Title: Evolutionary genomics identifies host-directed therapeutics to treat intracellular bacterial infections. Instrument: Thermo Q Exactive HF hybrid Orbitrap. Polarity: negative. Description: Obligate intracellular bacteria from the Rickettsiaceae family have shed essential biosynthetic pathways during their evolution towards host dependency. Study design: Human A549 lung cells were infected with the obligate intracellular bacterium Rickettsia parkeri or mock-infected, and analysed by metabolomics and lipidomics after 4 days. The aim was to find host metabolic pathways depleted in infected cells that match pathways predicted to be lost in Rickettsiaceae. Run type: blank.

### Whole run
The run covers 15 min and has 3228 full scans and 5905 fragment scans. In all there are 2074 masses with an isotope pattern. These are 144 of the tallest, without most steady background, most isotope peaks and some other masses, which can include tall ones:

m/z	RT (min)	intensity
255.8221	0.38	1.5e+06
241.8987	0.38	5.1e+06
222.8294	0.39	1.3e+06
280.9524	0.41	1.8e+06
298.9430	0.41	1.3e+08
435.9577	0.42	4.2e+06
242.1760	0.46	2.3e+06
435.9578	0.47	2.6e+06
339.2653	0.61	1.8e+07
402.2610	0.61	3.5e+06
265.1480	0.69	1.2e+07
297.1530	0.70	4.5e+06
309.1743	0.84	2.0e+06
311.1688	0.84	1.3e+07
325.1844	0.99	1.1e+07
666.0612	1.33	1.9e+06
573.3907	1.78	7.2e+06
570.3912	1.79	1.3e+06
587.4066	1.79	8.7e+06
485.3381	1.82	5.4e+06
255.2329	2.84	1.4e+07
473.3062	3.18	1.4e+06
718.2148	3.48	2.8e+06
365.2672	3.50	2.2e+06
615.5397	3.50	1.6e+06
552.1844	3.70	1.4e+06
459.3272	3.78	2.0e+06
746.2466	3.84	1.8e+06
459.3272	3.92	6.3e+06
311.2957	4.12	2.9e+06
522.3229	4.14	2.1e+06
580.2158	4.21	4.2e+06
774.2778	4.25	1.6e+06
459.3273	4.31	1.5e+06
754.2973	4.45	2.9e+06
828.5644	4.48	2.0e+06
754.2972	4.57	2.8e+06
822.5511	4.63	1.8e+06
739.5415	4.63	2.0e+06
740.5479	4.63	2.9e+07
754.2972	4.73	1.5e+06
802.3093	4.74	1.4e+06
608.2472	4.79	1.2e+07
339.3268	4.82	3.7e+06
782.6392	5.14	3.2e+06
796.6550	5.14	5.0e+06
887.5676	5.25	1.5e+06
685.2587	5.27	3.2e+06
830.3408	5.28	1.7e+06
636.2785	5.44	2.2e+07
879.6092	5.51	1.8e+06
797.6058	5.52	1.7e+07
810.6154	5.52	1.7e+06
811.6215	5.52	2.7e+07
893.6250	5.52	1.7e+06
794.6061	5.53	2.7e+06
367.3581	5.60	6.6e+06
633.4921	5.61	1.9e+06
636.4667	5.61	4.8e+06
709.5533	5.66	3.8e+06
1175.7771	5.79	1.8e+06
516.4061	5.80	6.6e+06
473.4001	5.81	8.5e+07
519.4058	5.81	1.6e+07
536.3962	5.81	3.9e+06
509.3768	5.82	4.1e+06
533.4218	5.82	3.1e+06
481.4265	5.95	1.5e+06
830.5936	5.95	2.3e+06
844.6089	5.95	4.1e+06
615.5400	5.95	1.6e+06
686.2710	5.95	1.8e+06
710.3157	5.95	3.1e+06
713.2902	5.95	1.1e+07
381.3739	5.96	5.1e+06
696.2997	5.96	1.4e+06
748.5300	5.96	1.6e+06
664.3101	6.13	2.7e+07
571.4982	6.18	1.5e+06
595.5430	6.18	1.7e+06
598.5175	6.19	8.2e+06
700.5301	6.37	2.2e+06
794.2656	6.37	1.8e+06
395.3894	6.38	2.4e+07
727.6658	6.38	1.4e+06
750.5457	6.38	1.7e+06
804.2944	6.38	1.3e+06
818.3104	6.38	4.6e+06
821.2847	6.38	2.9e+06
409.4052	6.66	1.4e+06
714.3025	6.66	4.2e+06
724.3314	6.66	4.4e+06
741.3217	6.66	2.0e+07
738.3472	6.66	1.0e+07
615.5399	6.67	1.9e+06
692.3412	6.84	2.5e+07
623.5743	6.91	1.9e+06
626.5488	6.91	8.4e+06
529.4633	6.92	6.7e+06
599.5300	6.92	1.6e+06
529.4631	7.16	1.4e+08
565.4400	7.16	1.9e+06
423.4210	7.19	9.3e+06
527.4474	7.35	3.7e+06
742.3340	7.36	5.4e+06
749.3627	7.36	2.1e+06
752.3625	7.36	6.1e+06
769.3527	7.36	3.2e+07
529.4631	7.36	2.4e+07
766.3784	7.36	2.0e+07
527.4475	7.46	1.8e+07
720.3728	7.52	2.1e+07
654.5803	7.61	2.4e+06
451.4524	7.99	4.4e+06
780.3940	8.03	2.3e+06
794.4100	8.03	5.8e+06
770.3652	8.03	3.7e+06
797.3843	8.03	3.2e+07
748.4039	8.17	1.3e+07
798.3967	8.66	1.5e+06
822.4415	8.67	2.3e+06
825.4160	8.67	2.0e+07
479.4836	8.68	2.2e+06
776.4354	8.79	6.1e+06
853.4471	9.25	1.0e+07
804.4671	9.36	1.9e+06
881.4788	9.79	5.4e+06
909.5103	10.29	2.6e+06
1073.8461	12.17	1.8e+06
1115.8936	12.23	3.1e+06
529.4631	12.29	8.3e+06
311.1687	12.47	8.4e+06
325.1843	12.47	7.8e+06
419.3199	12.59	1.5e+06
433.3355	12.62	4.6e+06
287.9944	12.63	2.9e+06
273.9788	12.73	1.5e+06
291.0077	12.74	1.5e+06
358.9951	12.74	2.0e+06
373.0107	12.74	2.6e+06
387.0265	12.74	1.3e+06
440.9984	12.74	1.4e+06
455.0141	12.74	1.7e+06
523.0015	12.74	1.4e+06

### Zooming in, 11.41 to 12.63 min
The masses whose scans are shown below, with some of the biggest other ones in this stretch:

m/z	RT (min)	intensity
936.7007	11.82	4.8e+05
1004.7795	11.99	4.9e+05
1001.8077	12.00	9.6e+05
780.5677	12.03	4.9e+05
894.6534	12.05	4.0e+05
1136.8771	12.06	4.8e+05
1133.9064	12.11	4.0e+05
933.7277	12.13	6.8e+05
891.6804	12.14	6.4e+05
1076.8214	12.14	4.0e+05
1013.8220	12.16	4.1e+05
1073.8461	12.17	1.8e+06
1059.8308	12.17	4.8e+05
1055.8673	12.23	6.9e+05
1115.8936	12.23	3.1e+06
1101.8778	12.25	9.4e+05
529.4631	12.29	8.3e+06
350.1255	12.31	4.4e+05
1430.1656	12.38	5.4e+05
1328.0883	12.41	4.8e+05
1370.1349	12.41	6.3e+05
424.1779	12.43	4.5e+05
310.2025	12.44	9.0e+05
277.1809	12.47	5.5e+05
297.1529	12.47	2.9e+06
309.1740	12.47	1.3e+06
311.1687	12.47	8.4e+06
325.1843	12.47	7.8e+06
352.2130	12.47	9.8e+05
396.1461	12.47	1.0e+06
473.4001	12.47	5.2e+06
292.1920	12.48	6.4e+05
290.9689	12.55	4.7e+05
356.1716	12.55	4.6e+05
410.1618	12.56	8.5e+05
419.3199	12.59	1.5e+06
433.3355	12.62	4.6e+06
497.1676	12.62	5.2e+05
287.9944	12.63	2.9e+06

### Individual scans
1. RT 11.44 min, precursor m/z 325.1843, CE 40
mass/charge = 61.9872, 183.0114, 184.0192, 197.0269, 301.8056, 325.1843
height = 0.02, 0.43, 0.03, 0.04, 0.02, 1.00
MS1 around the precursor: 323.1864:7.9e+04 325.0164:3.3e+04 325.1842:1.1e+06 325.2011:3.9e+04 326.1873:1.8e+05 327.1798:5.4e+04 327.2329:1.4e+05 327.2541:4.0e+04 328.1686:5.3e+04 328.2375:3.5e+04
Tentatively 4-dodecan-6-ylbenzenesulfonic acid, CCCCCCC(CCCCC)c1ccc(S(=O)(=O)O)cc1 or a related isomer (C18H30O3S, [M-H]-). Likely class: Benzene and substituted derivatives.
Peak formulas, by exact mass:
  325.1843 = C18H29O3S- precursor
  197.0269 = C9H9O3S-
  183.0114 = C8H7O3S-

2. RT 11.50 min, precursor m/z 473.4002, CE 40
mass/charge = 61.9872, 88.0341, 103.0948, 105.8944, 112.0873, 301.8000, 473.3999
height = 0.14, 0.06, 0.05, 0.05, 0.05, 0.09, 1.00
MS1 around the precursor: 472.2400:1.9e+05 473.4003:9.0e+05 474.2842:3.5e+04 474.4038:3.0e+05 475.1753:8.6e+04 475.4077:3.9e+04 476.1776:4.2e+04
Ion formula probably C31H53O3-. A better scan would help confirm this.

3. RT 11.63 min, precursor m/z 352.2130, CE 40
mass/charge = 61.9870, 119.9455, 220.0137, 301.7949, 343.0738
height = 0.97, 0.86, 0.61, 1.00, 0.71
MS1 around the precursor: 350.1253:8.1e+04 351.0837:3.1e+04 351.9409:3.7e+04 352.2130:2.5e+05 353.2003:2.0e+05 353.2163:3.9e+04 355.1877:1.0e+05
Ion formula probably C19H30NO5-. A better scan would help confirm this. Much of the strong signal is not assigned to this ion.

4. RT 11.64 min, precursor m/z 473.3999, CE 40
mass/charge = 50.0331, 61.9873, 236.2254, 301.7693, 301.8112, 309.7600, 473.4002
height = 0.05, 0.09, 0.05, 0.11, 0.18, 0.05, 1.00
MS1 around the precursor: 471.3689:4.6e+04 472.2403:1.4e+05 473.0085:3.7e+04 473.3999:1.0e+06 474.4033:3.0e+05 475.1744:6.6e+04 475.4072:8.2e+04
Ion formula probably C31H53O3-. A better scan would help confirm this.

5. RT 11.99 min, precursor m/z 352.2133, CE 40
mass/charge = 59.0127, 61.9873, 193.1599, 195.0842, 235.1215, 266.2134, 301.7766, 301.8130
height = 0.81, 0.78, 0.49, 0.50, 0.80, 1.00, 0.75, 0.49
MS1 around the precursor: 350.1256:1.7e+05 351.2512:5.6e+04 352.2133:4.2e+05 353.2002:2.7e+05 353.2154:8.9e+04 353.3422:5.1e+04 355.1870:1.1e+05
Ion formula probably C19H30NO5-. A better scan would help confirm this.

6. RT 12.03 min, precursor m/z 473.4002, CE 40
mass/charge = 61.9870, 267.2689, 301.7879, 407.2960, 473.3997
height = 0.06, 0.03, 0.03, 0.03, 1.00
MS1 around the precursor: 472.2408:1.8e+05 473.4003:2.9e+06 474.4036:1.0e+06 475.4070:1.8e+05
Ion formula probably C31H53O3-. A better scan would help confirm this.

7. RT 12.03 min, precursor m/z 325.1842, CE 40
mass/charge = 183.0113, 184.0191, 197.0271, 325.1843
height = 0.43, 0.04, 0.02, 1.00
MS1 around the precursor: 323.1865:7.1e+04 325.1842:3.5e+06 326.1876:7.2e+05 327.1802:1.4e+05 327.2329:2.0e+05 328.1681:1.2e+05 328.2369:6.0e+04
Tentatively 4-dodecan-6-ylbenzenesulfonic acid, CCCCCCC(CCCCC)c1ccc(S(=O)(=O)O)cc1 or a related isomer (C18H30O3S, [M-H]-). Likely class: Benzene and substituted derivatives.
Peak formulas, by exact mass:
  325.1843 = C18H29O3S- precursor
  197.0271 = C9H9O3S-
  183.0113 = C8H7O3S-

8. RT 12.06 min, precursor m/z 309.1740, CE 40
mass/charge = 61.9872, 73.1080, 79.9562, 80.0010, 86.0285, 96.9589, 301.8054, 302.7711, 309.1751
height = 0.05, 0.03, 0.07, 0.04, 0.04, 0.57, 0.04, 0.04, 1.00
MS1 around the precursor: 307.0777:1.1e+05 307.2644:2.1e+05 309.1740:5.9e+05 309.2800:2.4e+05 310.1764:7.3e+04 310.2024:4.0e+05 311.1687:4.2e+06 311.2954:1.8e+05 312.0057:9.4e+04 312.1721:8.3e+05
Ion formula C14H29O5S-; adduct and structure open. A better scan would help confirm this.

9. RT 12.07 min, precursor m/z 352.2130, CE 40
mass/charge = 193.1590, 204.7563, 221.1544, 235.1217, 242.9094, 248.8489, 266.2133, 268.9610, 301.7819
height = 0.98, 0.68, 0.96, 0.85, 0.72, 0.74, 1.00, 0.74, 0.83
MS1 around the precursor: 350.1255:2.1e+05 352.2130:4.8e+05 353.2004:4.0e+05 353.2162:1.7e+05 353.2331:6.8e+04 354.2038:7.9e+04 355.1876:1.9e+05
Ion formula probably C19H30NO5-.
Peak formulas, by exact mass:
  266.2133 = C16H28NO2- (C3H2O3 lost)
  235.1217 = C13H17NO3-•
  221.1544 = C14H21O2-
  193.1590 = C13H21O-

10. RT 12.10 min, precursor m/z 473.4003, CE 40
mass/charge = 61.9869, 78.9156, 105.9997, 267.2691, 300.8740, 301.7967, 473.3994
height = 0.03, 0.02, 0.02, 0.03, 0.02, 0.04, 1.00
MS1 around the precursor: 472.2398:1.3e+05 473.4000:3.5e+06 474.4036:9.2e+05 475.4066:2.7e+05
Ion formula probably C31H53O3-. A better scan would help confirm this.

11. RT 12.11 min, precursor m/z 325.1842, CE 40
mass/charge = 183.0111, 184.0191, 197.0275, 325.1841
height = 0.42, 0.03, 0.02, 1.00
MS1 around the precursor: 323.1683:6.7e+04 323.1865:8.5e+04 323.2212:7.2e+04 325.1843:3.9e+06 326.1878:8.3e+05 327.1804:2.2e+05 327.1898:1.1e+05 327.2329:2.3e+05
Ion formula C18H29O3S-; adduct and structure open. A better scan would help confirm this.

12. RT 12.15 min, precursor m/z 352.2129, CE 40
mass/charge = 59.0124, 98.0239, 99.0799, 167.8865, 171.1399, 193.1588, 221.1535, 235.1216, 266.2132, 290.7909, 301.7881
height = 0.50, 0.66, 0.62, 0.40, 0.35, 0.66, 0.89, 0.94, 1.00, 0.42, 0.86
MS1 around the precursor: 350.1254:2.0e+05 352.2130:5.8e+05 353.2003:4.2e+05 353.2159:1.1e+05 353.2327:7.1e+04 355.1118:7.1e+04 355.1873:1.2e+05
Ion formula probably C19H30NO5-. A better scan would help confirm this.

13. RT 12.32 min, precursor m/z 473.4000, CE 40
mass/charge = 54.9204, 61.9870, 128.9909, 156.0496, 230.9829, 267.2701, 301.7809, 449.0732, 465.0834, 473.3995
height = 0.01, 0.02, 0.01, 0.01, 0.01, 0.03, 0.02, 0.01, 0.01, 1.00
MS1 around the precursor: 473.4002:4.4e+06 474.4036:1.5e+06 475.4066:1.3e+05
Ion formula C31H53O3-; adduct and structure open.

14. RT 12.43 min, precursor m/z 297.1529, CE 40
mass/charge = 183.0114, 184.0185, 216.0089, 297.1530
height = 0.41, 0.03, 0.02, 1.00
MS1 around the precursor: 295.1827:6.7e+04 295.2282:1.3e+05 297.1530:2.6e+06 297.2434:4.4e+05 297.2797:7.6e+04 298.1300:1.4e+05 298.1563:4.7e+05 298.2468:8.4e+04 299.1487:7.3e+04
Likely formula C16H26O3S ([M-H]-, ion C16H25O3S-). Likely class: Benzene and substituted derivatives. A better scan would help confirm this.
Peak formulas, by exact mass:
  297.1530 = C16H25O3S- precursor
  183.0114 = C8H7O3S-
Possible structures for C16H26O3S [M-H]- (probability):
  0.04 4-decan-3-ylbenzenesulfonic acid, CCCCCCCC(CC)c1ccc(S(=O)(=O)O)cc1
  0.03 C10-LAS, CCCCCCC(CCC)c1ccc(S(=O)(=O)O)cc1
  0.03 4-decan-2-ylbenzenesulfonic acid, CCCCCCCCC(C)c1ccc(S(=O)(=O)O)cc1
  0.90 not listed

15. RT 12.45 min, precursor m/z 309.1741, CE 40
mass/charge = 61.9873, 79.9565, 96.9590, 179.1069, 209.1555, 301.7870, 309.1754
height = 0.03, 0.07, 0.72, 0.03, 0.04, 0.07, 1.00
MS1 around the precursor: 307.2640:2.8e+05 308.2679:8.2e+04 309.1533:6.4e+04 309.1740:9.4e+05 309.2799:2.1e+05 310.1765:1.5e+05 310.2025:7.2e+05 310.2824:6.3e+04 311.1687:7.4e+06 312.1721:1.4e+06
Ion formula C14H29O5S-; adduct and structure open. A better scan would help confirm this.

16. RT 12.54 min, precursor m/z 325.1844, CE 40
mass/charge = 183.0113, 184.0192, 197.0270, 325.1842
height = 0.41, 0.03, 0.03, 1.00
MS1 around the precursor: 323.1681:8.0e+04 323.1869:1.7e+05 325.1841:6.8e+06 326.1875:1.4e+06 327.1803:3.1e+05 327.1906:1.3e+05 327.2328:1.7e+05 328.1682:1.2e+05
Tentatively 4-dodecan-6-ylbenzenesulfonic acid, CCCCCCC(CCCCC)c1ccc(S(=O)(=O)O)cc1 or a related isomer (C18H30O3S, [M-H]-). Likely class: Benzene and substituted derivatives.
Peak formulas, by exact mass:
  325.1842 = C18H29O3S- precursor
  197.0270 = C9H9O3S-
  183.0113 = C8H7O3S-

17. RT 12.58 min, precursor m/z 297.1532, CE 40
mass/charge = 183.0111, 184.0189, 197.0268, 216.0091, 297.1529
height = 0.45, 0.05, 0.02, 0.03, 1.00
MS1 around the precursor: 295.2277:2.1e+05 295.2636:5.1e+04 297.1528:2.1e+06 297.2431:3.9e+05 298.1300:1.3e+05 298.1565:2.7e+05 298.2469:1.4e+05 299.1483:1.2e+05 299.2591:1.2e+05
Ion formula probably C16H25O3S-. A better scan would help confirm this.

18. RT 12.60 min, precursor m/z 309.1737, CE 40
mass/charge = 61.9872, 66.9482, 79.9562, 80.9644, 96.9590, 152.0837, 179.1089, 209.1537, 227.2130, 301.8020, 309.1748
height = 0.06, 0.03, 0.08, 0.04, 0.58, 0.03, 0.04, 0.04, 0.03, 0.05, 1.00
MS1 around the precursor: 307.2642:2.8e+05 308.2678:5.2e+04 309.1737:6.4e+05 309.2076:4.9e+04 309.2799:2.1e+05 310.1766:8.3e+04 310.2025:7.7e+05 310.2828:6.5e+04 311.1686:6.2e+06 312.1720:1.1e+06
Ion formula C14H29O5S-; adduct and structure open. A better scan would help confirm this.

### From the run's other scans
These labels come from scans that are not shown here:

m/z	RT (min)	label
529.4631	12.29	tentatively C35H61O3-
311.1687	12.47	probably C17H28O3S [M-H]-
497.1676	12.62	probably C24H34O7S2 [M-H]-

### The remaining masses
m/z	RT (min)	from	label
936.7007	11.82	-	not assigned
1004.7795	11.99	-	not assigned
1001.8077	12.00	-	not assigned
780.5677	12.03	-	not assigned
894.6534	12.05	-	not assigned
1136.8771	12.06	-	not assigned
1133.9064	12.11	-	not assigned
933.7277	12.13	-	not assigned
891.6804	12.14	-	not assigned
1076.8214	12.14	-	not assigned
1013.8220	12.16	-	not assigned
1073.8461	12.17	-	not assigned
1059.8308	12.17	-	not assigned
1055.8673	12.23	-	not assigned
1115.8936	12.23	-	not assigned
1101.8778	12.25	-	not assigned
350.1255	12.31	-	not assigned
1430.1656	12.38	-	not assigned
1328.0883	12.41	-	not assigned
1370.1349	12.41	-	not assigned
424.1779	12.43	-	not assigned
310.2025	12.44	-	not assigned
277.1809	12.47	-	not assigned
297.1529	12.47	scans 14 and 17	probably C16H26O3S [M-H]-
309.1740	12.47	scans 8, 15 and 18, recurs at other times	probably C14H29O5S- (perhaps background, or a peak's tail)
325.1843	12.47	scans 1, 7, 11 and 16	tentatively 4-dodecan-6-ylbenzenesulfonic acid or an isomer, C18H30O3S [M-H]-, usually a lab contaminant
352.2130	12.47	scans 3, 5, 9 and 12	tentatively C19H30NO5- (the spectrum may be mixed)
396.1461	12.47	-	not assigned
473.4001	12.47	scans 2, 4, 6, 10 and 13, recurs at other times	tentatively C31H53O3- (perhaps background, or a peak's tail)
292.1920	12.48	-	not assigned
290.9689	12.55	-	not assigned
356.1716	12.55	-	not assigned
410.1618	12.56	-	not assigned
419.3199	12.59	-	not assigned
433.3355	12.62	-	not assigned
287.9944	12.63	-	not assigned